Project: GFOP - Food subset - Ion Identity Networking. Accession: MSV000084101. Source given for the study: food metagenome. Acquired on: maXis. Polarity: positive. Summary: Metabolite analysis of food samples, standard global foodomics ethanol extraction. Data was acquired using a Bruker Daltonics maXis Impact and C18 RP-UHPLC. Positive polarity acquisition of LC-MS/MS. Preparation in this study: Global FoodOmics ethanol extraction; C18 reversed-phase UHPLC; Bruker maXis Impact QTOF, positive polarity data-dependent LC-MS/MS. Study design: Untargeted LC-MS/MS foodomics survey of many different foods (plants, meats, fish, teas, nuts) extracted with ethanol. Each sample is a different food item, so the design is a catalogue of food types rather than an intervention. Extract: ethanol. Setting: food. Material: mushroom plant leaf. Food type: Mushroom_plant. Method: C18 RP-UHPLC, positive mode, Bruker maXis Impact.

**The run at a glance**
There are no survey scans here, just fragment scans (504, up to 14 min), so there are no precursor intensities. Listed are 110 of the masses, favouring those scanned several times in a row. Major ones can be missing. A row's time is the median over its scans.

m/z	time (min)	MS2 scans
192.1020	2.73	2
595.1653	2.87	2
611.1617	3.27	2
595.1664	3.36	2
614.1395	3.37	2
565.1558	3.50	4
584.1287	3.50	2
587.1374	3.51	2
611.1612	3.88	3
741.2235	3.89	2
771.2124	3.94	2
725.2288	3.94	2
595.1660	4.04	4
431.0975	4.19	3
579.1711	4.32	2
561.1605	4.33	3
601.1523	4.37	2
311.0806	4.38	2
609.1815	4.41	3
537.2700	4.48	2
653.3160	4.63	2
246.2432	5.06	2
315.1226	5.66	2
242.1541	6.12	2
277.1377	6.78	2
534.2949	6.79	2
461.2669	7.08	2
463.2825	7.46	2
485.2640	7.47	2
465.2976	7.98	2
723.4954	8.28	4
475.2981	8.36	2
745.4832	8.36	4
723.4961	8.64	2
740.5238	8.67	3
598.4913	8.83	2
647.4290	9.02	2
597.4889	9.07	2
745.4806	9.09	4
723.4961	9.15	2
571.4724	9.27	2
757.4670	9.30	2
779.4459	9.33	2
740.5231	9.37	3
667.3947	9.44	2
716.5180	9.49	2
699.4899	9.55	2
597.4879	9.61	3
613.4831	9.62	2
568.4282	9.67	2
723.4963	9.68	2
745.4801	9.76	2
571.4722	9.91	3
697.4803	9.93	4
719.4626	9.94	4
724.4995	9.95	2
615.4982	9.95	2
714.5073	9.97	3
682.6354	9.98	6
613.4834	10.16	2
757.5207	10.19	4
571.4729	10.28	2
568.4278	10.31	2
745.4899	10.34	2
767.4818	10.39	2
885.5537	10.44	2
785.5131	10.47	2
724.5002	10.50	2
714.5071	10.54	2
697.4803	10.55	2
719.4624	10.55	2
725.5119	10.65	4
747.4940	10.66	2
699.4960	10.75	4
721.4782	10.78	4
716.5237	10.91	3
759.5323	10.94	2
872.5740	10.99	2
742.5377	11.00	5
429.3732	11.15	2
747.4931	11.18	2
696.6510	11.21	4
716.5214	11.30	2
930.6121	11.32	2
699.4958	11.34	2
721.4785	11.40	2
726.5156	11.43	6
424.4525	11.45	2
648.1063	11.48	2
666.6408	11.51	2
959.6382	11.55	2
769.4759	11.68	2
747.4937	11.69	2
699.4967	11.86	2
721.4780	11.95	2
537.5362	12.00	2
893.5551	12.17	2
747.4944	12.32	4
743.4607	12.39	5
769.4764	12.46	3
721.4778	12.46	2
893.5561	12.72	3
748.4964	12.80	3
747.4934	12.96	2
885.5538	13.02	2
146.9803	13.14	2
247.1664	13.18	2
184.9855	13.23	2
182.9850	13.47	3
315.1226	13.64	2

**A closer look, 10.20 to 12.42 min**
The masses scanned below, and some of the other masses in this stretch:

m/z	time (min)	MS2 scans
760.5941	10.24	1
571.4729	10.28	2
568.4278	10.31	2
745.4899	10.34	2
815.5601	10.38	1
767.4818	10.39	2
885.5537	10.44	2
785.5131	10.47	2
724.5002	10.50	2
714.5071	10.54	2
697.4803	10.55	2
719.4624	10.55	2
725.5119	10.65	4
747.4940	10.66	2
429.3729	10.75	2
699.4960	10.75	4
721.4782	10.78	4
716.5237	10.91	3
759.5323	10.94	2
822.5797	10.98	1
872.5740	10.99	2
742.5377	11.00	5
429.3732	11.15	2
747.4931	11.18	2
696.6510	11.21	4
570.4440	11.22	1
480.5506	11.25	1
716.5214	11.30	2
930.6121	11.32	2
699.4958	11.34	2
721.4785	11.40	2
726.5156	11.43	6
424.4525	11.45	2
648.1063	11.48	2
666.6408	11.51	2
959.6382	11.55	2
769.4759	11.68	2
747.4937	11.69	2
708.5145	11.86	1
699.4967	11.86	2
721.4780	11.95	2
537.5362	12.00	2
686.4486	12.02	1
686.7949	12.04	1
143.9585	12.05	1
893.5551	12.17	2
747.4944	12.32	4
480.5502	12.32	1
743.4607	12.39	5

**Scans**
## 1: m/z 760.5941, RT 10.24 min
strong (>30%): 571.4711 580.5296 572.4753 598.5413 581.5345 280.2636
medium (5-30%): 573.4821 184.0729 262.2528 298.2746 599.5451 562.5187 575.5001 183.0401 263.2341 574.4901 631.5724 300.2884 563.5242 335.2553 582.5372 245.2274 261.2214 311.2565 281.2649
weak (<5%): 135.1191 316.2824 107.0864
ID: Best ion formula, uncertain: C42H82NO10+.

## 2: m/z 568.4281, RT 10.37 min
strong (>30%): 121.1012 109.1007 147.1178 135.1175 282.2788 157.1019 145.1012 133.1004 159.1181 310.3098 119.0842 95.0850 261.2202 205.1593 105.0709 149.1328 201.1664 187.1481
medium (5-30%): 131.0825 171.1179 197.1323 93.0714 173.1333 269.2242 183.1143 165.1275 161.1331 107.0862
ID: Fragments with one fitting formula: 165.1275 C11H17O+, 149.1328 C11H17+, 145.1012 C11H13+, 121.1012 C9H13+, 109.1007 C8H13+. No confident formula. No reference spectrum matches.

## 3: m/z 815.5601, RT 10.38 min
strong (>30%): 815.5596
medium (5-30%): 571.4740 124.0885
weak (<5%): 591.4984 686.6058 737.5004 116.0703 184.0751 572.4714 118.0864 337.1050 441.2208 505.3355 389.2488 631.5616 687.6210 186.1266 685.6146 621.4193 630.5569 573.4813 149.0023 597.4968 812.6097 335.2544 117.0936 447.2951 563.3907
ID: Fragments with one fitting formula: 118.0864 C5H12NO2+, 116.0703 C5H10NO2+. No confident formula. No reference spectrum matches.

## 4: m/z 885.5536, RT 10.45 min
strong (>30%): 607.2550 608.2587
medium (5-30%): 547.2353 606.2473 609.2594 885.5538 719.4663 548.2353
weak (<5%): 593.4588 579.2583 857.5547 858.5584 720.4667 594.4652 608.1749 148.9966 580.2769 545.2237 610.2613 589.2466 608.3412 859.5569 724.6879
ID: C55H73N4O6+; most likely C55H72N4O6 as [M+H]+. No structure assigned. Confidence 0.88. Likely class: Tetrapyrroles and derivatives.
Assigned peaks:
  606.2473 C35H34N4O6+•
  607.2550 C35H35N4O6+
  885.5538 C55H73N4O6+ precursor

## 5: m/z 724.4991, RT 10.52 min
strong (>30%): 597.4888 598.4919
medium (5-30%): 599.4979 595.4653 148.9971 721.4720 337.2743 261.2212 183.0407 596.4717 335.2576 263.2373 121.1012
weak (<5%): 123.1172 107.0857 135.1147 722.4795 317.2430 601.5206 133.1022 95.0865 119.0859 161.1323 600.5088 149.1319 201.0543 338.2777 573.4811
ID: Best ion formula, uncertain: C40H70NO10+. This spectrum alone may not be enough to confirm it. Confidence 0.55.
Assigned peaks:
  107.0857 C8H11+
  121.1012 C9H13+
  123.1172 C9H15+
  261.2212 C18H29O+
  263.2373 C18H31O+
  335.2576 C21H35O3+
  337.2743 C21H37O3+
  597.4888 C39H65O4+

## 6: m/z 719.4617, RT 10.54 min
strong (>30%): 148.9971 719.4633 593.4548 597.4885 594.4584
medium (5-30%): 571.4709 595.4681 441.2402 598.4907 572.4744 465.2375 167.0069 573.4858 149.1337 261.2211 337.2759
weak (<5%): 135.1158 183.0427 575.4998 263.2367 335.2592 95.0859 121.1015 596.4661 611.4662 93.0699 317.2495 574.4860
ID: C39H69NaO8P+; most likely C39H69O8P as [M+Na]+. No structure assigned. Confidence 0.93.
Assigned peaks:
  95.0859 C7H11+
  148.9971 C2H7NaO4P+
  183.0427 C5H12O5P+
  261.2211 C18H29O+
  263.2367 C18H31O+
  441.2402 C23H38O6P+
  465.2375 C23H39NaO6P+
  573.4858 C35H66NaO4+
  595.4681 C37H64NaO4+
  719.4633 C39H69NaO8P+ precursor

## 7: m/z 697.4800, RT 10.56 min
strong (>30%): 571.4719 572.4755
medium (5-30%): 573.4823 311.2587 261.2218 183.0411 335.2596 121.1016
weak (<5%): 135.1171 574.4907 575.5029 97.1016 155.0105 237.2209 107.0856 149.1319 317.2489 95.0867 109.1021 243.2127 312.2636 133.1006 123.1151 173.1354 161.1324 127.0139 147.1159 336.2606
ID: Elutes with scan 6, and together they fit one molecule, C39H69O8P, as [M+Na]+ there and [M+H]+ here. [M+H]+ of C39H69O8P; a weak lead is CCC=CCC=CCC=CCCCCCCCC(=O)OC(COC(=O)CCCCCCCC=CCCCCCC)COP(=O)(O)OCC or something close to it. Confidence 0.53.
Possible structures for C39H69O8P [M+H]+ (probability):
  CCC=CCC=CCC=CCCCCCCCC(=O)OC(COC(=O)CCCCCCCC=CCCCCCC)COP(=O)(O)OCC: 22%
  CCC=CCC=CCC=CCCCCCCCC(=O)OCC(COP(=O)(O)OCC)OC(=O)CCCCCCCC=CCCCCCC (in silico): 5%
  other: 73%
Assigned peaks:
  121.1016 C9H13+
  135.1171 C10H15+
  183.0411 C5H12O5P+
  261.2218 C18H29O+
  311.2587 C19H35O3+
  571.4719 C37H63O4+

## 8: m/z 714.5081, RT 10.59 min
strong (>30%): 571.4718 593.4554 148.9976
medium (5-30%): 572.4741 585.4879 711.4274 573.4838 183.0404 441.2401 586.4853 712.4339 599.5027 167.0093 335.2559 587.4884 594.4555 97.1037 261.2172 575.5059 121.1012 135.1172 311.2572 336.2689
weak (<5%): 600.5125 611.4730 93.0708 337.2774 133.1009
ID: Comes out with scan 7, and together they fit one molecule, C39H69O8P, as [M+H]+ there and [M+NH4]+ here. The ion is then C39H73NO8P+.
Assigned peaks:
  121.1012 C9H13+
  135.1172 C10H15+
  311.2572 C19H35O3+
  336.2689 C24H34N+
  441.2401 C23H38O6P+
  571.4718 C37H63O4+
  585.4879 C38H65O4+
  593.4554 C32H66O7P+
  600.5125 C35H71NO4P+

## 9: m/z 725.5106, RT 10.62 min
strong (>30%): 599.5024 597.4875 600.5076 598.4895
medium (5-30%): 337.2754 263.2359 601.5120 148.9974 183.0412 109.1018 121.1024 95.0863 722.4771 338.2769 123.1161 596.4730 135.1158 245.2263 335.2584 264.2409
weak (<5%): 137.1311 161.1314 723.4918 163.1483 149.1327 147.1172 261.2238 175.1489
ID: C41H74O8P+; most likely C41H73O8P as [M+H]+. No structure assigned. Confidence 0.96.
Assigned peaks:
  95.0863 C7H11+
  109.1018 C8H13+
  123.1161 C9H15+
  147.1172 C11H15+
  149.1327 C11H17+
  163.1483 C12H19+
  183.0412 C5H12O5P+
  245.2263 C18H29+
  335.2584 C21H35O3+
  597.4875 C39H65O4+
  599.5024 C39H67O4+

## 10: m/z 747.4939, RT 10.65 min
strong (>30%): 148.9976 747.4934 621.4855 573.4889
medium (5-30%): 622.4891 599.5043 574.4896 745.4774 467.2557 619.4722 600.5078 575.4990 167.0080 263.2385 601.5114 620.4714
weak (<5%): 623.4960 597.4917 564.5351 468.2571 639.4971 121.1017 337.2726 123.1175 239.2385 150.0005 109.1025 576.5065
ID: Elutes with scan 9, and the two masses fit one molecule, C41H73O8P, as [M+H]+ there and [M+Na]+ here. [M+Na]+ of C41H73O8P; a weak lead is CCCCCC=CCC=CCCCCCCCC(=O)OCC(COP(=O)(O)OCC)OC(=O)CCCCCCCC=CCC=CCCCCC or something close to it. Confidence 0.50.
Assigned peaks:
  148.9976 C2H7NaO4P+
  167.0080 C2H9NaO5P+
  467.2557 C25H40O6P+
  573.4889 C37H65O4+
  599.5043 C39H67O4+
  747.4934 C41H73NaO8P+ precursor

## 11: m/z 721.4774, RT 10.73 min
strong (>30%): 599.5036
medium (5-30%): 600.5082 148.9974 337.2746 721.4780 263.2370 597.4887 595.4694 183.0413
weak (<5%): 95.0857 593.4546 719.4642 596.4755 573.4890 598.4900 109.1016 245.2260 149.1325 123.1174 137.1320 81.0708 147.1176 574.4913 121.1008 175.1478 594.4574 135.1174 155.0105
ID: Best ion formula, uncertain: C39H71NaO8P+.

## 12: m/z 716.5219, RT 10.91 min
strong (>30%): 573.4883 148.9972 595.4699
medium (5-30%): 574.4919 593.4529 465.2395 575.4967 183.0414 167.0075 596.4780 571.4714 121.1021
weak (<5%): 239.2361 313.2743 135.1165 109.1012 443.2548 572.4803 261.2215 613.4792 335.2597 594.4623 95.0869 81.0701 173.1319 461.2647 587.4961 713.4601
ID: Best ion formula, uncertain: C39H75NO8P+. Confidence 0.76.
Assigned peaks:
  109.1012 C8H13+
  121.1021 C9H13+
  135.1165 C10H15+
  183.0414 C5H12O5P+
  239.2361 C16H31O+
  313.2743 C19H37O3+
  571.4714 C37H63O4+
  573.4883 C37H65O4+
  593.4529 C32H66O7P+
  595.4699 C32H68O7P+

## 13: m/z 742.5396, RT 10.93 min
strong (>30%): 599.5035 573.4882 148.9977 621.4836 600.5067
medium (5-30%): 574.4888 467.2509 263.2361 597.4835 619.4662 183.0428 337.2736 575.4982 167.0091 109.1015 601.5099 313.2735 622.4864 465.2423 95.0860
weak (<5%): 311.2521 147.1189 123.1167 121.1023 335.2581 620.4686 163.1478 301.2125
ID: [M+NH4]+ of C41H73O8P; a weak lead is CCCCCC=CCC=CCCCCCCCC(=O)OCC(COP(=O)(O)OCC)OC(=O)CCCCCCCC=CCC=CCCCCC or something close to it. Confidence 0.61.
Assigned peaks:
  95.0860 C7H11+
  109.1015 C8H13+
  123.1167 C9H15+
  263.2361 C18H31O+
  313.2735 C19H37O3+
  337.2736 C21H37O3+
  573.4882 C37H65O4+
  599.5035 C39H67O4+
  621.4836 C34H70O7P+

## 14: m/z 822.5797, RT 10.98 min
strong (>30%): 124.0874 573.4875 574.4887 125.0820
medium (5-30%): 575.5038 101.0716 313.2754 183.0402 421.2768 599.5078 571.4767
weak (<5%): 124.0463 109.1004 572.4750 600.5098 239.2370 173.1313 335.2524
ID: Fragments with one fitting formula: 125.0820 C5H9N4+, 124.0874 C6H10N3+. No confident formula. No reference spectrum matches.

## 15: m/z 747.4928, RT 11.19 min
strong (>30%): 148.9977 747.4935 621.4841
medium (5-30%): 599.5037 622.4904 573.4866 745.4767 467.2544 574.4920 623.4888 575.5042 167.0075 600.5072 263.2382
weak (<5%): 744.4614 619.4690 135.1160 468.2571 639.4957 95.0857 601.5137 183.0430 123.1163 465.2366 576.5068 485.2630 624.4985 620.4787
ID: [M+Na]+ of C41H73O8P; a weak lead is CCCCCC=CCC=CCCCCCCCC(=O)OCC(COP(=O)(O)OCC)OC(=O)CCCCCCCC=CCC=CCCCCC or something close to it. Confidence 0.51.
Assigned peaks:
  135.1160 C10H15+
  148.9977 C2H7NaO4P+
  167.0075 C2H9NaO5P+
  575.5042 C37H67O4+
  599.5037 C39H67O4+
  747.4935 C41H73NaO8P+ precursor

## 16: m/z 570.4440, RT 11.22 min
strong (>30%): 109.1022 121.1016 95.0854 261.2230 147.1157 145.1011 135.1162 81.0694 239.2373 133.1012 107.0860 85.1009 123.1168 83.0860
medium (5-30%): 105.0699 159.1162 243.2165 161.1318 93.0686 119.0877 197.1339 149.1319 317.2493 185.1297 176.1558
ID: Fragments with one fitting formula: 145.1011 C11H13+, 133.1012 C10H13+, 123.1168 C9H15+, 121.1016 C9H13+, 105.0699 C8H9+, 95.0854 C7H11+, 85.1009 C6H13+, 81.0694 C6H9+. No confident formula. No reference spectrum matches.

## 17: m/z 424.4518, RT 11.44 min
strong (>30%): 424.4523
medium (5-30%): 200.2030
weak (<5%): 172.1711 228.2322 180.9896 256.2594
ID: The ion is C28H58NO+. This scan alone may not settle the call.

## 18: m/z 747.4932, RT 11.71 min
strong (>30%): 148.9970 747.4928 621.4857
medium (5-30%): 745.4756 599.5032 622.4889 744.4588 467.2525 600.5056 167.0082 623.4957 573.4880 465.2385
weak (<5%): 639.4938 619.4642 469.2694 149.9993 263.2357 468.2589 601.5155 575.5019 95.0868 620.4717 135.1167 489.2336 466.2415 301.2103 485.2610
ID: [M+Na]+ of C41H73O8P; a weak lead is CCCCCC=CCC=CCCCCCCCC(=O)OCC(COP(=O)(O)OCC)OC(=O)CCCCCCCC=CCC=CCCCCC or something close to it. Confidence 0.51. Likely class: Glycerophospholipids.
Assigned peaks:
  148.9970 C2H7NaO4P+
  167.0082 C2H9NaO5P+
  465.2385 C23H39NaO6P+
  467.2525 C23H41NaO6P+
  573.4880 C37H65O4+
  599.5032 C39H67O4+
  747.4928 C41H73NaO8P+ precursor

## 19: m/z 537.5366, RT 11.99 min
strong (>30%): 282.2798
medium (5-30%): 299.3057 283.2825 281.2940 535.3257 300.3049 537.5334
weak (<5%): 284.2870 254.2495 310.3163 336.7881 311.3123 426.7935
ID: [M+H]+ of C34H68N2O2; a weak lead is N-[2-(hexadecanoylamino)ethyl]hexadecanamide, CCCCCCCCCCCCCCCC(=O)NCCNC(=O)CCCCCCCCCCCCCCC or something close to it. Confidence 0.64. Likely class: Fatty Acyls.
Assigned peaks:
  282.2798 C18H36NO+
  299.3057 C18H39N2O+
  537.5334 C34H69N2O2+ precursor

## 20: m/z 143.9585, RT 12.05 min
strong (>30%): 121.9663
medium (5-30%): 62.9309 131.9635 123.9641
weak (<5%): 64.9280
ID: Likely inorganic or metal-containing ion. Confidence 0.80.

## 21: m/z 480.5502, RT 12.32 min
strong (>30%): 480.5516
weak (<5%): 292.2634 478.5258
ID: The ion is C33H70N+. This scan alone may not settle the call.

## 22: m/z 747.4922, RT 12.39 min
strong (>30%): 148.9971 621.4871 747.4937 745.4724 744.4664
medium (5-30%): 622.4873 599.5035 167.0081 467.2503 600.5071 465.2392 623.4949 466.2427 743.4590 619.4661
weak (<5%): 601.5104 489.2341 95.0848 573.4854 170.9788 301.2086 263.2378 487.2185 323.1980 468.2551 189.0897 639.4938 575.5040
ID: C41H73NaO8P+; most likely C41H73O8P as [M+Na]+. No structure assigned. Confidence 0.96. Likely class: Glycerophospholipids.
Possible structures for C41H73O8P [M+Na]+ (probability):
  CCC=CCC=CCC=CCCCCCCCC(=O)OC(COC(=O)CCCCCCCC=CCCCCCCCC)COP(=O)(O)OCC: 24%
  CCCC=CCC=CCCCCCCCC(=O)OCC(COP(=O)(O)OCC)OC(=O)CCCCCCCCCC=CCC=CCCCCC: 7%
  other: 69%
Assigned peaks:
  95.0848 C7H11+
  148.9971 C2H7NaO4P+
  167.0081 C2H9NaO5P+
  465.2392 C25H38O6P+
  573.4854 C35H66NaO4+
  599.5035 C39H67O4+
  747.4937 C41H73NaO8P+ precursor

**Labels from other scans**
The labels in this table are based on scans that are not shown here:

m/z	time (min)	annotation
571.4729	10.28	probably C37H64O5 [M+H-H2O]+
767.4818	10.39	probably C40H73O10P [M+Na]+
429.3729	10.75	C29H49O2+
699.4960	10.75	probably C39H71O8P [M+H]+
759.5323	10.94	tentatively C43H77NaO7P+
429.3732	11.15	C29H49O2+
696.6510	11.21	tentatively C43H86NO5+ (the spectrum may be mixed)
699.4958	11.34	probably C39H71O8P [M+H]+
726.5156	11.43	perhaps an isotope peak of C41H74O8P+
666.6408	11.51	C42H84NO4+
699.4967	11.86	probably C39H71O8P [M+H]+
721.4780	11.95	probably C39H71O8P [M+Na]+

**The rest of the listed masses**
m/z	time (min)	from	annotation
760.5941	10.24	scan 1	tentatively C42H82NO10+
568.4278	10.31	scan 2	unknown
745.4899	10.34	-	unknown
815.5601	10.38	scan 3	unknown
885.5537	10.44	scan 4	probably C55H72N4O6 [M+H]+
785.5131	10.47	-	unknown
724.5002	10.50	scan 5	tentatively C40H70NO10+
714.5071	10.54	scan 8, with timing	probably [M+NH4]+ of the molecule that gives 697.4803 (C39H69O8P)
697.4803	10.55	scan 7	tentatively CCC=CCC=CCC=CCCCCCCCC(=O)OC(COC(=O)CCCCCCCC=CCCCCCC)COP(=O)(O)OCC or an isomer, C39H69O8P [M+H]+
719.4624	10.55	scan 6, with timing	probably [M+Na]+ of the molecule that gives 697.4803 (C39H69O8P)
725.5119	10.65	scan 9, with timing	probably [M+H]+ of the molecule that gives 747.4940 (C41H73O8P)
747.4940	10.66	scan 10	tentatively CCCCCC=CCC=CCCCCCCCC(=O)OCC(COP(=O)(O)OCC)OC(=O)CCCCCCCC=CCC=CCCCCC or an isomer, C41H73O8P [M+Na]+
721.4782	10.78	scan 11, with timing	probably [M+Na]+ of the molecule that gives 699.4960 (C39H71O8P)
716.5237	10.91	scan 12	tentatively C39H75NO8P+
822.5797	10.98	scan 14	unknown
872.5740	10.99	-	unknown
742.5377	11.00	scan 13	tentatively CCCCCC=CCC=CCCCCCCCC(=O)OCC(COP(=O)(O)OCC)OC(=O)CCCCCCCC=CCC=CCCCCC or an isomer, C41H73O8P [M+NH4]+
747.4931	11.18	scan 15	tentatively CCCCCC=CCC=CCCCCCCCC(=O)OCC(COP(=O)(O)OCC)OC(=O)CCCCCCCC=CCC=CCCCCC or an isomer, C41H73O8P [M+Na]+
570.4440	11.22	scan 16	unknown
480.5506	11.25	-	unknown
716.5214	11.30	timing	probably [M+NH4]+ of the molecule that gives 699.4958 (C39H71O8P)
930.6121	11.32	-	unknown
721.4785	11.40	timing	probably [M+Na]+ of the molecule that gives 699.4958 (C39H71O8P)
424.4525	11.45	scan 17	probably C28H58NO+
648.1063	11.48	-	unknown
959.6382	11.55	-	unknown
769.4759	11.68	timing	probably [M+2Na-H]+ of the molecule that gives 747.4937 (C41H73O8P)
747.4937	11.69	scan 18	tentatively CCCCCC=CCC=CCCCCCCCC(=O)OCC(COP(=O)(O)OCC)OC(=O)CCCCCCCC=CCC=CCCCCC or an isomer, C41H73O8P [M+Na]+
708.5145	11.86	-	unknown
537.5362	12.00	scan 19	tentatively N-[2-(hexadecanoylamino)ethyl]hexadecanamide or an isomer, C34H68N2O2 [M+H]+, usually a lab contaminant
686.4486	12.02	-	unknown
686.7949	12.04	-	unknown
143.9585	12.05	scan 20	probably an inorganic or metal-containing ion
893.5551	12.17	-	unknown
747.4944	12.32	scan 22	probably C41H73O8P [M+Na]+
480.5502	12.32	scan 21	probably C33H70N+
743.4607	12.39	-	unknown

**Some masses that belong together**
- At 10.55 min, 3 masses probably come from one molecule, tentatively CCC=CCC=CCC=CCCCCCCCC(=O)OC(COC(=O)CCCCCCCC=CCCCCCC)COP(=O)(O)OCC or an isomer (C39H69O8P): 697.4803 [M+H]+, 719.4624 [M+Na]+ and 714.5071 [M+NH4]+.
- At 10.66 min, 2 masses probably come from one molecule, tentatively CCCCCC=CCC=CCCCCCCCC(=O)OCC(COP(=O)(O)OCC)OC(=O)CCCCCCCC=CCC=CCCCCC or an isomer (C41H73O8P): 747.4940 [M+Na]+ and 725.5119 [M+H]+.
- At 10.75 min, 2 masses probably come from one molecule, C39H71O8P: 699.4960 [M+H]+ and 721.4782 [M+Na]+.
- At 11.34 min, 3 masses probably come from one molecule, C39H71O8P: 699.4958 [M+H]+, 721.4785 [M+Na]+ and 716.5214 [M+NH4]+.
- At 11.69 min, 2 masses probably come from one molecule, tentatively CCCCCC=CCC=CCCCCCCCC(=O)OCC(COP(=O)(O)OCC)OC(=O)CCCCCCCC=CCC=CCCCCC or an isomer (C41H73O8P): 747.4937 [M+Na]+ and 769.4759 [M+2Na-H]+.